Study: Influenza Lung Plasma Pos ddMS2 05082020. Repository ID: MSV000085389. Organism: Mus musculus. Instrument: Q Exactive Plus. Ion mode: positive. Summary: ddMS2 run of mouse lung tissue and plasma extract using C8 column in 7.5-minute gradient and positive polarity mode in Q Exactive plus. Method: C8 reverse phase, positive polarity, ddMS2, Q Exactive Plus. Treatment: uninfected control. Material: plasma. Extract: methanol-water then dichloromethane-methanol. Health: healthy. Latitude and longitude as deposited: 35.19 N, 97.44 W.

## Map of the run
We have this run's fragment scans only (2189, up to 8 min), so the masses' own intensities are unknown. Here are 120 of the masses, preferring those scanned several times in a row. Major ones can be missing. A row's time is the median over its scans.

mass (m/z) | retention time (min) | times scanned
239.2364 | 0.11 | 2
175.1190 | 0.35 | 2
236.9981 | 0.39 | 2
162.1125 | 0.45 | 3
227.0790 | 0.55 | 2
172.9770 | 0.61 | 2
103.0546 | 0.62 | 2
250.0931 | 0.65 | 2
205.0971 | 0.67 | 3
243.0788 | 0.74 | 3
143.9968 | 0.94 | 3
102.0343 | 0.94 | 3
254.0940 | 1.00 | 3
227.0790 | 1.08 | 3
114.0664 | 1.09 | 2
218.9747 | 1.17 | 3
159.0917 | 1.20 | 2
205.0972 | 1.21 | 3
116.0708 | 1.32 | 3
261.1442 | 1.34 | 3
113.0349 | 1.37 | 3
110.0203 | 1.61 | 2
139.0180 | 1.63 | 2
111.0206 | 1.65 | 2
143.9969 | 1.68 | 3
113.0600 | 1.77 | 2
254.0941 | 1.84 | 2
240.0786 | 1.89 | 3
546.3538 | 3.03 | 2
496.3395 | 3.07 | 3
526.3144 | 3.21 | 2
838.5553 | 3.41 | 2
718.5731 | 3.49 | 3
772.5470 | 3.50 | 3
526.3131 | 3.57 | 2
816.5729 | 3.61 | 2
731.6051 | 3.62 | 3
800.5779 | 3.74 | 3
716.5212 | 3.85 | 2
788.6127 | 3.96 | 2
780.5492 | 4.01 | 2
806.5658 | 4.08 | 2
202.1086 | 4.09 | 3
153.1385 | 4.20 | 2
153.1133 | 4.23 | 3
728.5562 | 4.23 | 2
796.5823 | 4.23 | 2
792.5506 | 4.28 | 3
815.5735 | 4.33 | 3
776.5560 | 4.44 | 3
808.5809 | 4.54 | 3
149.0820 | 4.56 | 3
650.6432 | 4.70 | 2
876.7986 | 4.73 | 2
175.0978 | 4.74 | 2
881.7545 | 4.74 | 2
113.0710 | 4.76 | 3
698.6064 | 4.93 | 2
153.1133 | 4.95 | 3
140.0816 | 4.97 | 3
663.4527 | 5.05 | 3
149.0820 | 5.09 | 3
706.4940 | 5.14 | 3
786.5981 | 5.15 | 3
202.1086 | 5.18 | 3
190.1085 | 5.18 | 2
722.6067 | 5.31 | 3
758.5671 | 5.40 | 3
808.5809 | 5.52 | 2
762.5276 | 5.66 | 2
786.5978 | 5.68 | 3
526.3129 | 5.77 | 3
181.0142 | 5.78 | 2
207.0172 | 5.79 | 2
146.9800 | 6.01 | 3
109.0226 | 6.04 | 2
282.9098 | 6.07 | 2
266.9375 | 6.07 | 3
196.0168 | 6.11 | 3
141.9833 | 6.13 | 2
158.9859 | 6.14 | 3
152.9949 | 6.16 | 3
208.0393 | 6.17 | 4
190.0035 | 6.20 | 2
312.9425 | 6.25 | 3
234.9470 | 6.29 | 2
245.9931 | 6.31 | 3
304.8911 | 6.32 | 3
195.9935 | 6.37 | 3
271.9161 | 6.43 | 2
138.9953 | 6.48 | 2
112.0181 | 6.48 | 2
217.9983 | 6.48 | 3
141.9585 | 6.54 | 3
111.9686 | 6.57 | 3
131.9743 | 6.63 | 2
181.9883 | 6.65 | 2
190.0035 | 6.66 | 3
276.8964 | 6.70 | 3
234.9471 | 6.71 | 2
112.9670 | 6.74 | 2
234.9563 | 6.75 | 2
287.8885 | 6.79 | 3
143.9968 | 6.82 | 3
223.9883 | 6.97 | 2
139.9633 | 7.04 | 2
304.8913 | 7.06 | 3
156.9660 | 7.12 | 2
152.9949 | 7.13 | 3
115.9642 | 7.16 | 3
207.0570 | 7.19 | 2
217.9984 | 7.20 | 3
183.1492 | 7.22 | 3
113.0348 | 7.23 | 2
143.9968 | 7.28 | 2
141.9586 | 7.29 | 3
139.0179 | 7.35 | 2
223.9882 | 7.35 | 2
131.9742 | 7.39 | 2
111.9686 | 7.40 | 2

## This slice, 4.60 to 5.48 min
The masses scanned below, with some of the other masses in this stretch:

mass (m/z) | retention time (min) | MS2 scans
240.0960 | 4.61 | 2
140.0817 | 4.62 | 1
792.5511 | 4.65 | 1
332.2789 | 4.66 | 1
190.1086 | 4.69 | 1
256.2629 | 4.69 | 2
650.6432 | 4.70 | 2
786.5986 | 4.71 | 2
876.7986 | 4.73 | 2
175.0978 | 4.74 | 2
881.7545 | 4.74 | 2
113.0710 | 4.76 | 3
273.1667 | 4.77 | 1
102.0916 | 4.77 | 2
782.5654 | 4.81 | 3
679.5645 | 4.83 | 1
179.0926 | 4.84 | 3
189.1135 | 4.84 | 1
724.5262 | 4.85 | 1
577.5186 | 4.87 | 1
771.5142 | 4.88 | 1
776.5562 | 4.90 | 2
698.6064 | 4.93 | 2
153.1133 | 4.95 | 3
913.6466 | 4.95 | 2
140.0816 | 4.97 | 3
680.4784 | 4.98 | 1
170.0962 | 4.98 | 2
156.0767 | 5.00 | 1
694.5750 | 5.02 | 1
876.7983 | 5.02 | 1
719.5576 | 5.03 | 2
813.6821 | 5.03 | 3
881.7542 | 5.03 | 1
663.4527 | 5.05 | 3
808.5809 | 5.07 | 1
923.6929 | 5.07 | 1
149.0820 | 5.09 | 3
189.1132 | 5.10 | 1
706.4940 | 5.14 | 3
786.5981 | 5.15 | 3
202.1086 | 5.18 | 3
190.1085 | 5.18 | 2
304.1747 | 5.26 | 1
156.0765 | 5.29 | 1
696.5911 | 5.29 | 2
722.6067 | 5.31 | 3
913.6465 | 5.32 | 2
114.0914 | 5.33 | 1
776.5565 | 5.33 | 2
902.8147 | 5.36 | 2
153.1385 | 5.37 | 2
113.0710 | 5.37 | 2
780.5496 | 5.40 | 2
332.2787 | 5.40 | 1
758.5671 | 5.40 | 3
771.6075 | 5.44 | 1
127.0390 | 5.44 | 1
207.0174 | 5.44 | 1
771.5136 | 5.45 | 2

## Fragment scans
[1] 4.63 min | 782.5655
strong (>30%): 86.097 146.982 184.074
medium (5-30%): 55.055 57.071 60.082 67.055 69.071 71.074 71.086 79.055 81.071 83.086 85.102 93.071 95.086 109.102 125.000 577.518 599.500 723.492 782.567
The ion is C42H82NNaO8P+. Class: Glycerophospholipids.
Peaks:
- m/z 55.055 C4H7+
- m/z 57.071 C4H9+
- m/z 60.082 C3H10N+
- m/z 67.055 C5H7+
- m/z 69.071 C5H9+
- m/z 71.086 C5H11+
- m/z 79.055 C6H7+
- m/z 81.071 C6H9+
- m/z 83.086 C6H11+
- m/z 85.102 C6H13+
- m/z 86.097 C5H12N+
- m/z 93.071 C7H9+
- m/z 95.086 C7H11+
- m/z 109.102 C8H13+
- m/z 146.982 C2H5NaO4P+
- m/z 577.518 C35H70NaO4+
- m/z 782.567 precursor

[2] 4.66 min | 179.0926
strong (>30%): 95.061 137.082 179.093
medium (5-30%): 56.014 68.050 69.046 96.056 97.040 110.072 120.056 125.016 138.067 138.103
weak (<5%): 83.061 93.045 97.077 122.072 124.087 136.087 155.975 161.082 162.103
The ion is C8H11N4O+. Class: Azoles.
Peaks:
- m/z 56.014 C2H2NO+ (loss of C6H9N3)
- m/z 68.050 C4H6N+ (loss of C4H5N3O)
- m/z 69.046 C3H5N2+ (loss of C5H6N2O)
- m/z 83.061 C4H7N2+ (loss of C4H4N2O)
- m/z 95.061 C5H7N2+ (loss of C3H4N2O)
- m/z 96.056 C4H6N3+ (loss of C4H5NO)
- m/z 97.040 C4H5N2O+ (loss of C4H6N2)
- m/z 110.072 C5H8N3+ (loss of C3H3NO)
- m/z 120.056 C6H6N3+ (loss of C2H5NO)
- m/z 136.087 C7H10N3+ (loss of HNCO)
- m/z 137.082 C6H9N4+ (loss of C2H2O)
- m/z 138.067 C6H8N3O+ (loss of C2H3N)
- m/z 179.093 precursor

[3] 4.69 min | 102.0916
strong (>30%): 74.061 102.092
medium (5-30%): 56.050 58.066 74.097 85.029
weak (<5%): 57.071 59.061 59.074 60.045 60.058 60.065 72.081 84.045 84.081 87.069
The ion is C5H12NO+. Class: Carboxylic acids and derivatives.
Peaks:
- m/z 56.050 C3H6N+ (loss of C2H6O)
- m/z 57.071 C4H9+ (loss of CH3NO)
- m/z 58.066 C3H8N+ (loss of C2H4O)
- m/z 60.045 C2H6NO+ (loss of C3H6)
- m/z 72.081 C4H10N+ (loss of CH2O)
- m/z 74.061 C3H8NO+ (loss of C2H4)
- m/z 74.097 C4H12N+ (loss of CO)
- m/z 102.092 precursor

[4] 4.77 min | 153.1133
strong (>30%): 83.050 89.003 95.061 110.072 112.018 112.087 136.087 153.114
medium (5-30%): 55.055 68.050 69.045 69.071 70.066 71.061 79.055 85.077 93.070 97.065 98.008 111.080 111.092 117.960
The ion is C7H13N4+.
Peaks:
- m/z 55.055 C4H7+ (loss of C3H6N4)
- m/z 68.050 C4H6N+ (loss of C3H7N3)
- m/z 69.045 C3H5N2+ (loss of C4H8N2)
- m/z 69.071 C5H9+ (loss of C2H4N4)
- m/z 70.066 C4H8N+ (loss of C3H5N3)
- m/z 71.061 C3H7N2+ (loss of C4H6N2)
- m/z 85.077 C4H9N2+ (loss of C3H4N2)
- m/z 95.061 C5H7N2+ (loss of C2H6N2)
- m/z 110.072 C5H8N3+ (loss of C2H5N)
- m/z 111.092 C6H11N2+ (loss of CH2N2)
- m/z 112.087 C5H10N3+ (loss of C2H3N)
- m/z 136.087 C7H10N3+ (loss of NH3)
- m/z 153.114 precursor

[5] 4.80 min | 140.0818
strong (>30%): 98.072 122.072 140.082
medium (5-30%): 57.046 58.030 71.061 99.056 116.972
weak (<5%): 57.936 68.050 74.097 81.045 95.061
The ion is C6H10N3O+.
Peaks:
- m/z 57.046 C2H5N2+ (loss of C4H5NO)
- m/z 58.030 C2H4NO+ (loss of C4H6N2)
- m/z 71.061 C3H7N2+ (loss of C3H3NO)
- m/z 95.061 C5H7N2+ (loss of CH3NO)
- m/z 98.072 C4H8N3+ (loss of C2H2O)
- m/z 99.056 C4H7N2O+ (loss of C2H3N)
- m/z 122.072 C6H8N3+ (loss of H2O)
- m/z 140.082 precursor

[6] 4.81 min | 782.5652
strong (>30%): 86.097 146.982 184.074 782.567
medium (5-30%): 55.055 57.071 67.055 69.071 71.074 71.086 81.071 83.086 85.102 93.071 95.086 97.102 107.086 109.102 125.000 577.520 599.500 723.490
The ion is C42H82NNaO8P+. Class: Glycerophospholipids.
Peaks:
- m/z 55.055 C4H7+
- m/z 57.071 C4H9+
- m/z 67.055 C5H7+
- m/z 69.071 C5H9+
- m/z 71.086 C5H11+
- m/z 81.071 C6H9+
- m/z 83.086 C6H11+
- m/z 85.102 C6H13+
- m/z 86.097 C5H12N+
- m/z 93.071 C7H9+
- m/z 95.086 C7H11+
- m/z 97.102 C7H13+
- m/z 107.086 C8H11+
- m/z 109.102 C8H13+
- m/z 146.982 C2H5NaO4P+
- m/z 782.567 precursor

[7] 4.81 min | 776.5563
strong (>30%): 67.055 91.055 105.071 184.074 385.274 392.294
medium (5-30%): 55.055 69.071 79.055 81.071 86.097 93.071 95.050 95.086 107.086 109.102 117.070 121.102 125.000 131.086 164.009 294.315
The ion is C45H79NO7P+. Class: Glycerophospholipids.
Peaks:
- m/z 55.055 C4H7+
- m/z 67.055 C5H7+
- m/z 69.071 C5H9+
- m/z 79.055 C6H7+
- m/z 81.071 C6H9+
- m/z 86.097 C5H12N+
- m/z 91.055 C7H7+
- m/z 93.071 C7H9+
- m/z 95.050 C6H7O+
- m/z 95.086 C7H11+
- m/z 105.071 C8H9+
- m/z 107.086 C8H11+
- m/z 109.102 C8H13+
- m/z 117.070 C9H9+
- m/z 121.102 C9H13+
- m/z 125.000 C2H6O4P+
- m/z 131.086 C10H11+
- m/z 184.074 C5H15NO4P+
- m/z 392.294 C20H43NO4P+

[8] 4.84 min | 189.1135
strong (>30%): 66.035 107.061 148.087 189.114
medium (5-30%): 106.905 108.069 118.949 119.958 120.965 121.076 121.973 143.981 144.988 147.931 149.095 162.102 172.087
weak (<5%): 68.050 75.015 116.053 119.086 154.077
The ion is C10H13N4+.
Peaks:
- m/z 66.035 C4H4N+ (loss of C6H9N3)
- m/z 68.050 C4H6N+ (loss of C6H7N3)
- m/z 107.061 C6H7N2+ (loss of C4H6N2)
- m/z 108.069 C6H8N2+•
- m/z 121.076 C7H9N2+ (loss of C3H4N2)
- m/z 148.087 C8H10N3+ (loss of C2H3N)
- m/z 149.095 C8H11N3+•
- m/z 172.087 C10H10N3+ (loss of NH3)
- m/z 189.114 precursor

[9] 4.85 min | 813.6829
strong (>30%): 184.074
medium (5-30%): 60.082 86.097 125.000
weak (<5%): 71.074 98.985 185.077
Lipid: SM 42:2;O2 (C47H93N2O6P, [M+H]+).
Peaks:
- m/z 60.082 C3H10N+
- m/z 86.097 C5H12N+
- m/z 125.000 C2H6O4P+
- m/z 184.074 C5H15NO4P+

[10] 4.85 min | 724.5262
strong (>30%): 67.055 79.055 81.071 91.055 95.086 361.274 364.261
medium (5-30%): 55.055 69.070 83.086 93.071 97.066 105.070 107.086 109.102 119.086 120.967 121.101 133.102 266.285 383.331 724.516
[M+H]+ of PE O-36:5, C41H74NO7P.
Peaks:
- m/z 55.055 C4H7+
- m/z 67.055 C5H7+
- m/z 69.070 C5H9+
- m/z 79.055 C6H7+
- m/z 81.071 C6H9+
- m/z 83.086 C6H11+
- m/z 91.055 C7H7+
- m/z 93.071 C7H9+
- m/z 95.086 C7H11+
- m/z 97.066 C6H9O+
- m/z 105.070 C8H9+
- m/z 107.086 C8H11+
- m/z 109.102 C8H13+
- m/z 119.086 C9H11+
- m/z 121.101 C9H13+
- m/z 133.102 C10H13+
- m/z 266.285 C18H36N+
- m/z 361.274 C23H37O3+
- m/z 364.261 C22H36O4+•

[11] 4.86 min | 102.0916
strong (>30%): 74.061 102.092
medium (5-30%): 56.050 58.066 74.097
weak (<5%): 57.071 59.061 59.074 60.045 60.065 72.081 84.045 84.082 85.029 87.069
The ion is C5H12NO+. Class: Carboxylic acids and derivatives.
Peaks:
- m/z 56.050 C3H6N+ (loss of C2H6O)
- m/z 58.066 C3H8N+ (loss of C2H4O)
- m/z 60.045 C2H6NO+ (loss of C3H6)
- m/z 72.081 C4H10N+ (loss of CH2O)
- m/z 74.061 C3H8NO+ (loss of C2H4)
- m/z 74.097 C4H12N+ (loss of CO)
- m/z 102.092 precursor

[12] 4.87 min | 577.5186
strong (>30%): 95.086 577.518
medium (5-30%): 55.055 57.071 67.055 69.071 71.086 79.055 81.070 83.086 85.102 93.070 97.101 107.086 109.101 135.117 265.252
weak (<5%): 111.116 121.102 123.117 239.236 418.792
The ion is C37H69O4+. Class: Glycerolipids.
Peaks:
- m/z 55.055 C4H7+
- m/z 57.071 C4H9+
- m/z 67.055 C5H7+
- m/z 69.071 C5H9+
- m/z 71.086 C5H11+
- m/z 79.055 C6H7+
- m/z 81.070 C6H9+
- m/z 83.086 C6H11+
- m/z 85.102 C6H13+
- m/z 93.070 C7H9+
- m/z 95.086 C7H11+
- m/z 97.101 C7H13+
- m/z 107.086 C8H11+
- m/z 109.101 C8H13+
- m/z 111.116 C8H15+
- m/z 121.102 C9H13+
- m/z 123.117 C9H15+
- m/z 135.117 C10H15+
- m/z 577.518 precursor

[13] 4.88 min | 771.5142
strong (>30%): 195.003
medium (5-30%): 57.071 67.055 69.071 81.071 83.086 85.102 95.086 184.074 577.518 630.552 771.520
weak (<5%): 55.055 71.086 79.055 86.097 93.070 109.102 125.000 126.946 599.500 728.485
Likely formula C40H77O10P ([M+Na]+, ion C40H77NaO10P+). Class: Glycerophospholipids.
Peaks:
- m/z 57.071 C4H9+
- m/z 67.055 C5H7+
- m/z 69.071 C5H9+
- m/z 81.071 C6H9+
- m/z 83.086 C6H11+
- m/z 85.102 C6H13+
- m/z 93.070 C7H9+
- m/z 95.086 C7H11+
- m/z 195.003 C3H9NaO6P+
- m/z 577.518 C35H70NaO4+ (loss of C5H7O6P)
- m/z 771.520 precursor

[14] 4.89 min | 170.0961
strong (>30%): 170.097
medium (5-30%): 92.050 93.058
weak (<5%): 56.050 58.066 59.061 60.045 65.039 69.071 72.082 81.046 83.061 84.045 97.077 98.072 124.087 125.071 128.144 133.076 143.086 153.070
The ion is C12H12N+. Class: Benzene and substituted derivatives.
Peaks:
- m/z 65.039 C5H5+ (loss of C7H7N)
- m/z 92.050 C6H6N+ (loss of C6H6)
- m/z 93.058 C6H7N+•
- m/z 153.070 C12H9+ (loss of NH3)
- m/z 170.097 precursor

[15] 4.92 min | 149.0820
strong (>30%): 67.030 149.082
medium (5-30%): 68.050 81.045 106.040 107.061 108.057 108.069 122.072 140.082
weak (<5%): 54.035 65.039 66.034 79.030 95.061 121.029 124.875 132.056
The ion is C7H9N4+.
Peaks:
- m/z 67.030 C3H3N2+ (loss of C4H6N2)
- m/z 68.050 C4H6N+ (loss of C3H3N3)
- m/z 81.045 C4H5N2+ (loss of C3H4N2)
- m/z 106.040 C5H4N3+ (loss of C2H5N)
- m/z 107.061 C6H7N2+ (loss of CH2N2)
- m/z 108.057 C5H6N3+ (loss of C2H3N)
- m/z 108.069 C6H8N2+•
- m/z 122.072 C6H8N3+ (loss of HCN)
- m/z 149.082 precursor

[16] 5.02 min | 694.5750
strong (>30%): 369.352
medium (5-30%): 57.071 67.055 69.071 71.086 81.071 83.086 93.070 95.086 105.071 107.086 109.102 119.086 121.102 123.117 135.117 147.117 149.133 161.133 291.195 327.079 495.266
Best ion formula, uncertain: C45H76NO4+. Class: Steroids and steroid derivatives.
Peaks:
- m/z 57.071 C4H9+
- m/z 67.055 C5H7+
- m/z 69.071 C5H9+
- m/z 71.086 C5H11+
- m/z 81.071 C6H9+
- m/z 83.086 C6H11+
- m/z 93.070 C7H9+
- m/z 95.086 C7H11+
- m/z 105.071 C8H9+
- m/z 107.086 C8H11+
- m/z 109.102 C8H13+
- m/z 119.086 C9H11+
- m/z 121.102 C9H13+
- m/z 123.117 C9H15+
- m/z 135.117 C10H15+
- m/z 147.117 C11H15+
- m/z 149.133 C11H17+
- m/z 161.133 C12H17+
- m/z 369.352 C27H45+

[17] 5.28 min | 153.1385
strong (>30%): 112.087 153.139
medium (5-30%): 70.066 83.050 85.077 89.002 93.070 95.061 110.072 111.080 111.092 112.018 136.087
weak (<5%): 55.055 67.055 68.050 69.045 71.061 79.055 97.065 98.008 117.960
Best ion formula, uncertain: C9H17N2+. This scan alone may not settle the call.

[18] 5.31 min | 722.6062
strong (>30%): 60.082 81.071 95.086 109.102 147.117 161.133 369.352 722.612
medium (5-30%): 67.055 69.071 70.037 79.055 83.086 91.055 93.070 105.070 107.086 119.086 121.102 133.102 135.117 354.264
Formula candidates: C47H80NO4+, score 0.75. Assuming C47H80NO4+: assigned product ions: 369.352 C27H45+, 354.264 C20H36NO4+, 161.133 C12H17+, 147.117 C11H15+, 135.117 C10H15+, 133.102 C10H13+, 121.102 C9H13+, 119.086 C9H11+, 109.102 C8H13+, 107.086 C8H11+, 105.070 C8H9+, 95.086 C7H11+, 93.070 C7H9+, 91.055 C7H7+, 83.086 C6H11+, 81.071 C6H9+, 79.055 C6H7+, 69.071 C5H9+, 67.055 C5H7+. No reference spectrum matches.

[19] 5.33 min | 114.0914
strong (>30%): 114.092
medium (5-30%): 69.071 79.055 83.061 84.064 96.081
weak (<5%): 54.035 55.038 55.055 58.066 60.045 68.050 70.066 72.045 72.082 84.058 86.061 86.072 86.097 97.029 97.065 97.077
The ion is C6H12NO+.
Peaks:
- m/z 54.035 C3H4N+ (loss of C3H8O)
- m/z 55.055 C4H7+ (loss of C2H5NO)
- m/z 58.066 C3H8N+ (loss of C3H4O)
- m/z 60.045 C2H6NO+ (loss of C4H6)
- m/z 68.050 C4H6N+ (loss of C2H6O)
- m/z 69.071 C5H9+ (loss of CH3NO)
- m/z 70.066 C4H8N+ (loss of C2H4O)
- m/z 72.045 C3H6NO+ (loss of C3H6)
- m/z 72.082 C4H10N+ (loss of C2H2O)
- m/z 79.055 C6H7+ (loss of H2O + NH3)
- m/z 86.061 C4H8NO+ (loss of C2H4)
- m/z 86.097 C5H12N+ (loss of CO)
- m/z 96.081 C6H10N+ (loss of H2O)
- m/z 97.065 C6H9O+ (loss of NH3)
- m/z 114.092 precursor

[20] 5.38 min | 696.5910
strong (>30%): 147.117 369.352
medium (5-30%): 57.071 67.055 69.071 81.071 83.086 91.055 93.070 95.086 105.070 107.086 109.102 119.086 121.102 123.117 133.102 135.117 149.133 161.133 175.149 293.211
Likely formula C45H74O4 ([M+NH4]+, ion C45H78NO4+). Class: Steroids and steroid derivatives.
Peaks:
- m/z 57.071 C4H9+
- m/z 67.055 C5H7+
- m/z 69.071 C5H9+
- m/z 81.071 C6H9+
- m/z 83.086 C6H11+
- m/z 91.055 C7H7+
- m/z 93.070 C7H9+
- m/z 95.086 C7H11+
- m/z 105.070 C8H9+
- m/z 107.086 C8H11+
- m/z 109.102 C8H13+
- m/z 119.086 C9H11+
- m/z 121.102 C9H13+
- m/z 123.117 C9H15+
- m/z 133.102 C10H13+
- m/z 135.117 C10H15+
- m/z 147.117 C11H15+
- m/z 149.133 C11H17+
- m/z 161.133 C12H17+
- m/z 175.149 C13H19+
- m/z 293.211 C18H29O3+
- m/z 369.352 C27H45+

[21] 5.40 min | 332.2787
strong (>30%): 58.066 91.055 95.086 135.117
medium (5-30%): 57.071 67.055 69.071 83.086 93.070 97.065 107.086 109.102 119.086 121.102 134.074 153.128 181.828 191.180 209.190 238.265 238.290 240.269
Best ion formula, uncertain: C18H38NO4+. The call may need more than this one scan.
Peaks:
- m/z 57.071 C4H9+
- m/z 67.055 C5H7+
- m/z 69.071 C5H9+
- m/z 83.086 C6H11+
- m/z 91.055 C7H7+
- m/z 93.070 C7H9+
- m/z 95.086 C7H11+
- m/z 97.065 C6H9O+
- m/z 107.086 C8H11+
- m/z 109.102 C8H13+
- m/z 119.086 C9H11+
- m/z 121.102 C9H13+
- m/z 135.117 C10H15+
- m/z 153.128 C10H17O+
- m/z 240.269 C16H34N+ (loss of C2H4O4)

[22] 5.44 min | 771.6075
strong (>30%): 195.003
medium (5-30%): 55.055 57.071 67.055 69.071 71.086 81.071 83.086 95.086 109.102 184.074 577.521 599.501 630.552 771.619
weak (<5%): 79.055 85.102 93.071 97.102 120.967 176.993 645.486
By mass alone: 109.102 C8H13+, 95.086 C7H11+, 83.086 C6H11+, 81.071 C6H9+, 71.086 C5H11+, 69.071 C5H9+, 67.055 C5H7+, 57.071 C4H9+, 55.055 C4H7+. No formula scored well. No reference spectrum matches.

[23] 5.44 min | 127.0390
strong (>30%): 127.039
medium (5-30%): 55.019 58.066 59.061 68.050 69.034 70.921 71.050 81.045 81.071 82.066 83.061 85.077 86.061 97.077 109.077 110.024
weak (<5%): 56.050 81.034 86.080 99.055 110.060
Neutral losses: CH2O2 to 81.034. By mass alone: 81.045 C4H5N2+, 81.034 C5H5O+, 71.050 C4H7O+, 69.034 C4H5O+, 55.019 C3H3O+. No formula scored well. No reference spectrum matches.

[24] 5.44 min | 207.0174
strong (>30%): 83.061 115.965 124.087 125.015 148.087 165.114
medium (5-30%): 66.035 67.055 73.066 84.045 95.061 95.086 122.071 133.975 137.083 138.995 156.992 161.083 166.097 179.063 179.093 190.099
Likely inorganic or metal-containing ion. This scan alone may not settle the call.

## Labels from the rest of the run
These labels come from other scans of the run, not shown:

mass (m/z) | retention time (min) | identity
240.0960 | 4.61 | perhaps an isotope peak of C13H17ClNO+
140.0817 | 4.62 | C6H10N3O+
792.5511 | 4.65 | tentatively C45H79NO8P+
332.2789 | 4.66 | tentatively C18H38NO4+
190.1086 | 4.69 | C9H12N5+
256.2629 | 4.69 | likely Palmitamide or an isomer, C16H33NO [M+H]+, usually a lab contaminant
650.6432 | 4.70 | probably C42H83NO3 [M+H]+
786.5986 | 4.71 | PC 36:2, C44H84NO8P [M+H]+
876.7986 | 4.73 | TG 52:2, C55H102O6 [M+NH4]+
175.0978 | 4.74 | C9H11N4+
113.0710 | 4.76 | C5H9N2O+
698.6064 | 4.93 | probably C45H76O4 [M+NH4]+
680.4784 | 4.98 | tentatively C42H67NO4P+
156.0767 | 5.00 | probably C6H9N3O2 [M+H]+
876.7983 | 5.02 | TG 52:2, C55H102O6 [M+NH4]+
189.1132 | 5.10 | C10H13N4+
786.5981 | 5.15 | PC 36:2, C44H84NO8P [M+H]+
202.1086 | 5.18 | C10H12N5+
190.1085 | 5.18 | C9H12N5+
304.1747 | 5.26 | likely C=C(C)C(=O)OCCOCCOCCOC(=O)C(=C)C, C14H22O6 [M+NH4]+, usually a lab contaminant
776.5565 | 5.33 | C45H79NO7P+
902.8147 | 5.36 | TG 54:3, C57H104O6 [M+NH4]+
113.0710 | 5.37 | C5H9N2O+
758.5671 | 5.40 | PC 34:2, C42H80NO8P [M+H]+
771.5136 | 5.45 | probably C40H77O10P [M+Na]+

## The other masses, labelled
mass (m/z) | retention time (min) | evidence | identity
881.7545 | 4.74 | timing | probably [M+Na]+ of the molecule that gives 876.7986 (TG 52:2)
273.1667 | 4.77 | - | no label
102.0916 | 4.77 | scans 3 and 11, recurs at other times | C5H12NO+ (perhaps background, or a peak's tail)
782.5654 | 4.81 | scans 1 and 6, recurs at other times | C42H82NNaO8P+ (perhaps background, or a peak's tail)
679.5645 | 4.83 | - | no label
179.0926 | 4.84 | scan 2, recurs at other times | C8H11N4O+ (perhaps background, or a peak's tail)
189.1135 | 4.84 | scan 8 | C10H13N4+
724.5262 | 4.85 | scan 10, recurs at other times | PE O-36:5, C41H74NO7P [M+H]+ (perhaps background, or a peak's tail)
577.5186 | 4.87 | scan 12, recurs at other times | C37H69O4+ (perhaps background, or a peak's tail)
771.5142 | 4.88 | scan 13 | probably C40H77O10P [M+Na]+
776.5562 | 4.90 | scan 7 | C45H79NO7P+
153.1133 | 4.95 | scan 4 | C7H13N4+
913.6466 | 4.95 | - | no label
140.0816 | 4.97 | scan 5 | C6H10N3O+
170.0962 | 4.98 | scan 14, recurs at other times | C12H12N+ (perhaps background, or a peak's tail)
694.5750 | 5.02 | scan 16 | tentatively C45H76NO4+
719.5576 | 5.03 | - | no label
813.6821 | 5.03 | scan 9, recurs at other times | SM 42:2;O2, C47H93N2O6P [M+H]+ (perhaps background, or a peak's tail)
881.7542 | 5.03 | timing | probably [M+Na]+ of the molecule that gives 876.7983 (TG 52:2)
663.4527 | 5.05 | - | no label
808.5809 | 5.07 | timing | probably [M+Na]+ of the molecule that gives 786.5981 (PC 36:2)
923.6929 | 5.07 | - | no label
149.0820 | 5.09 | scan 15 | C7H9N4+
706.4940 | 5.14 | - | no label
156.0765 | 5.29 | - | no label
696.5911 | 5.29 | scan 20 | probably C45H74O4 [M+NH4]+
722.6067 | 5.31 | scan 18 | no label
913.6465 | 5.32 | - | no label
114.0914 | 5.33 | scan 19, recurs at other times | C6H12NO+ (perhaps background, or a peak's tail)
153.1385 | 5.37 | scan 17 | tentatively C9H17N2+
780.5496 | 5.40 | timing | probably [M+Na]+ of the molecule that gives 758.5671 (PC 34:2)
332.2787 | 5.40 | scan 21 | tentatively C18H38NO4+
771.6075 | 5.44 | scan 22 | no label
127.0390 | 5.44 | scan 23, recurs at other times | no label (perhaps background, or a peak's tail)
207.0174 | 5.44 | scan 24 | probably an inorganic or metal-containing ion

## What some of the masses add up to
- At 4.73 min, 2 masses probably come from one molecule, TG 52:2 (C55H102O6): 876.7986 [M+NH4]+ and 881.7545 [M+Na]+.
- At 5.02 min, 2 masses probably come from one molecule, TG 52:2 (C55H102O6): 876.7983 [M+NH4]+ and 881.7542 [M+Na]+.
- At 5.15 min, 2 masses probably come from one molecule, PC 36:2 (C44H84NO8P): 786.5981 [M+H]+ and 808.5809 [M+Na]+.
- At 5.40 min, 2 masses probably come from one molecule, PC 34:2 (C42H80NO8P): 758.5671 [M+H]+ and 780.5496 [M+Na]+.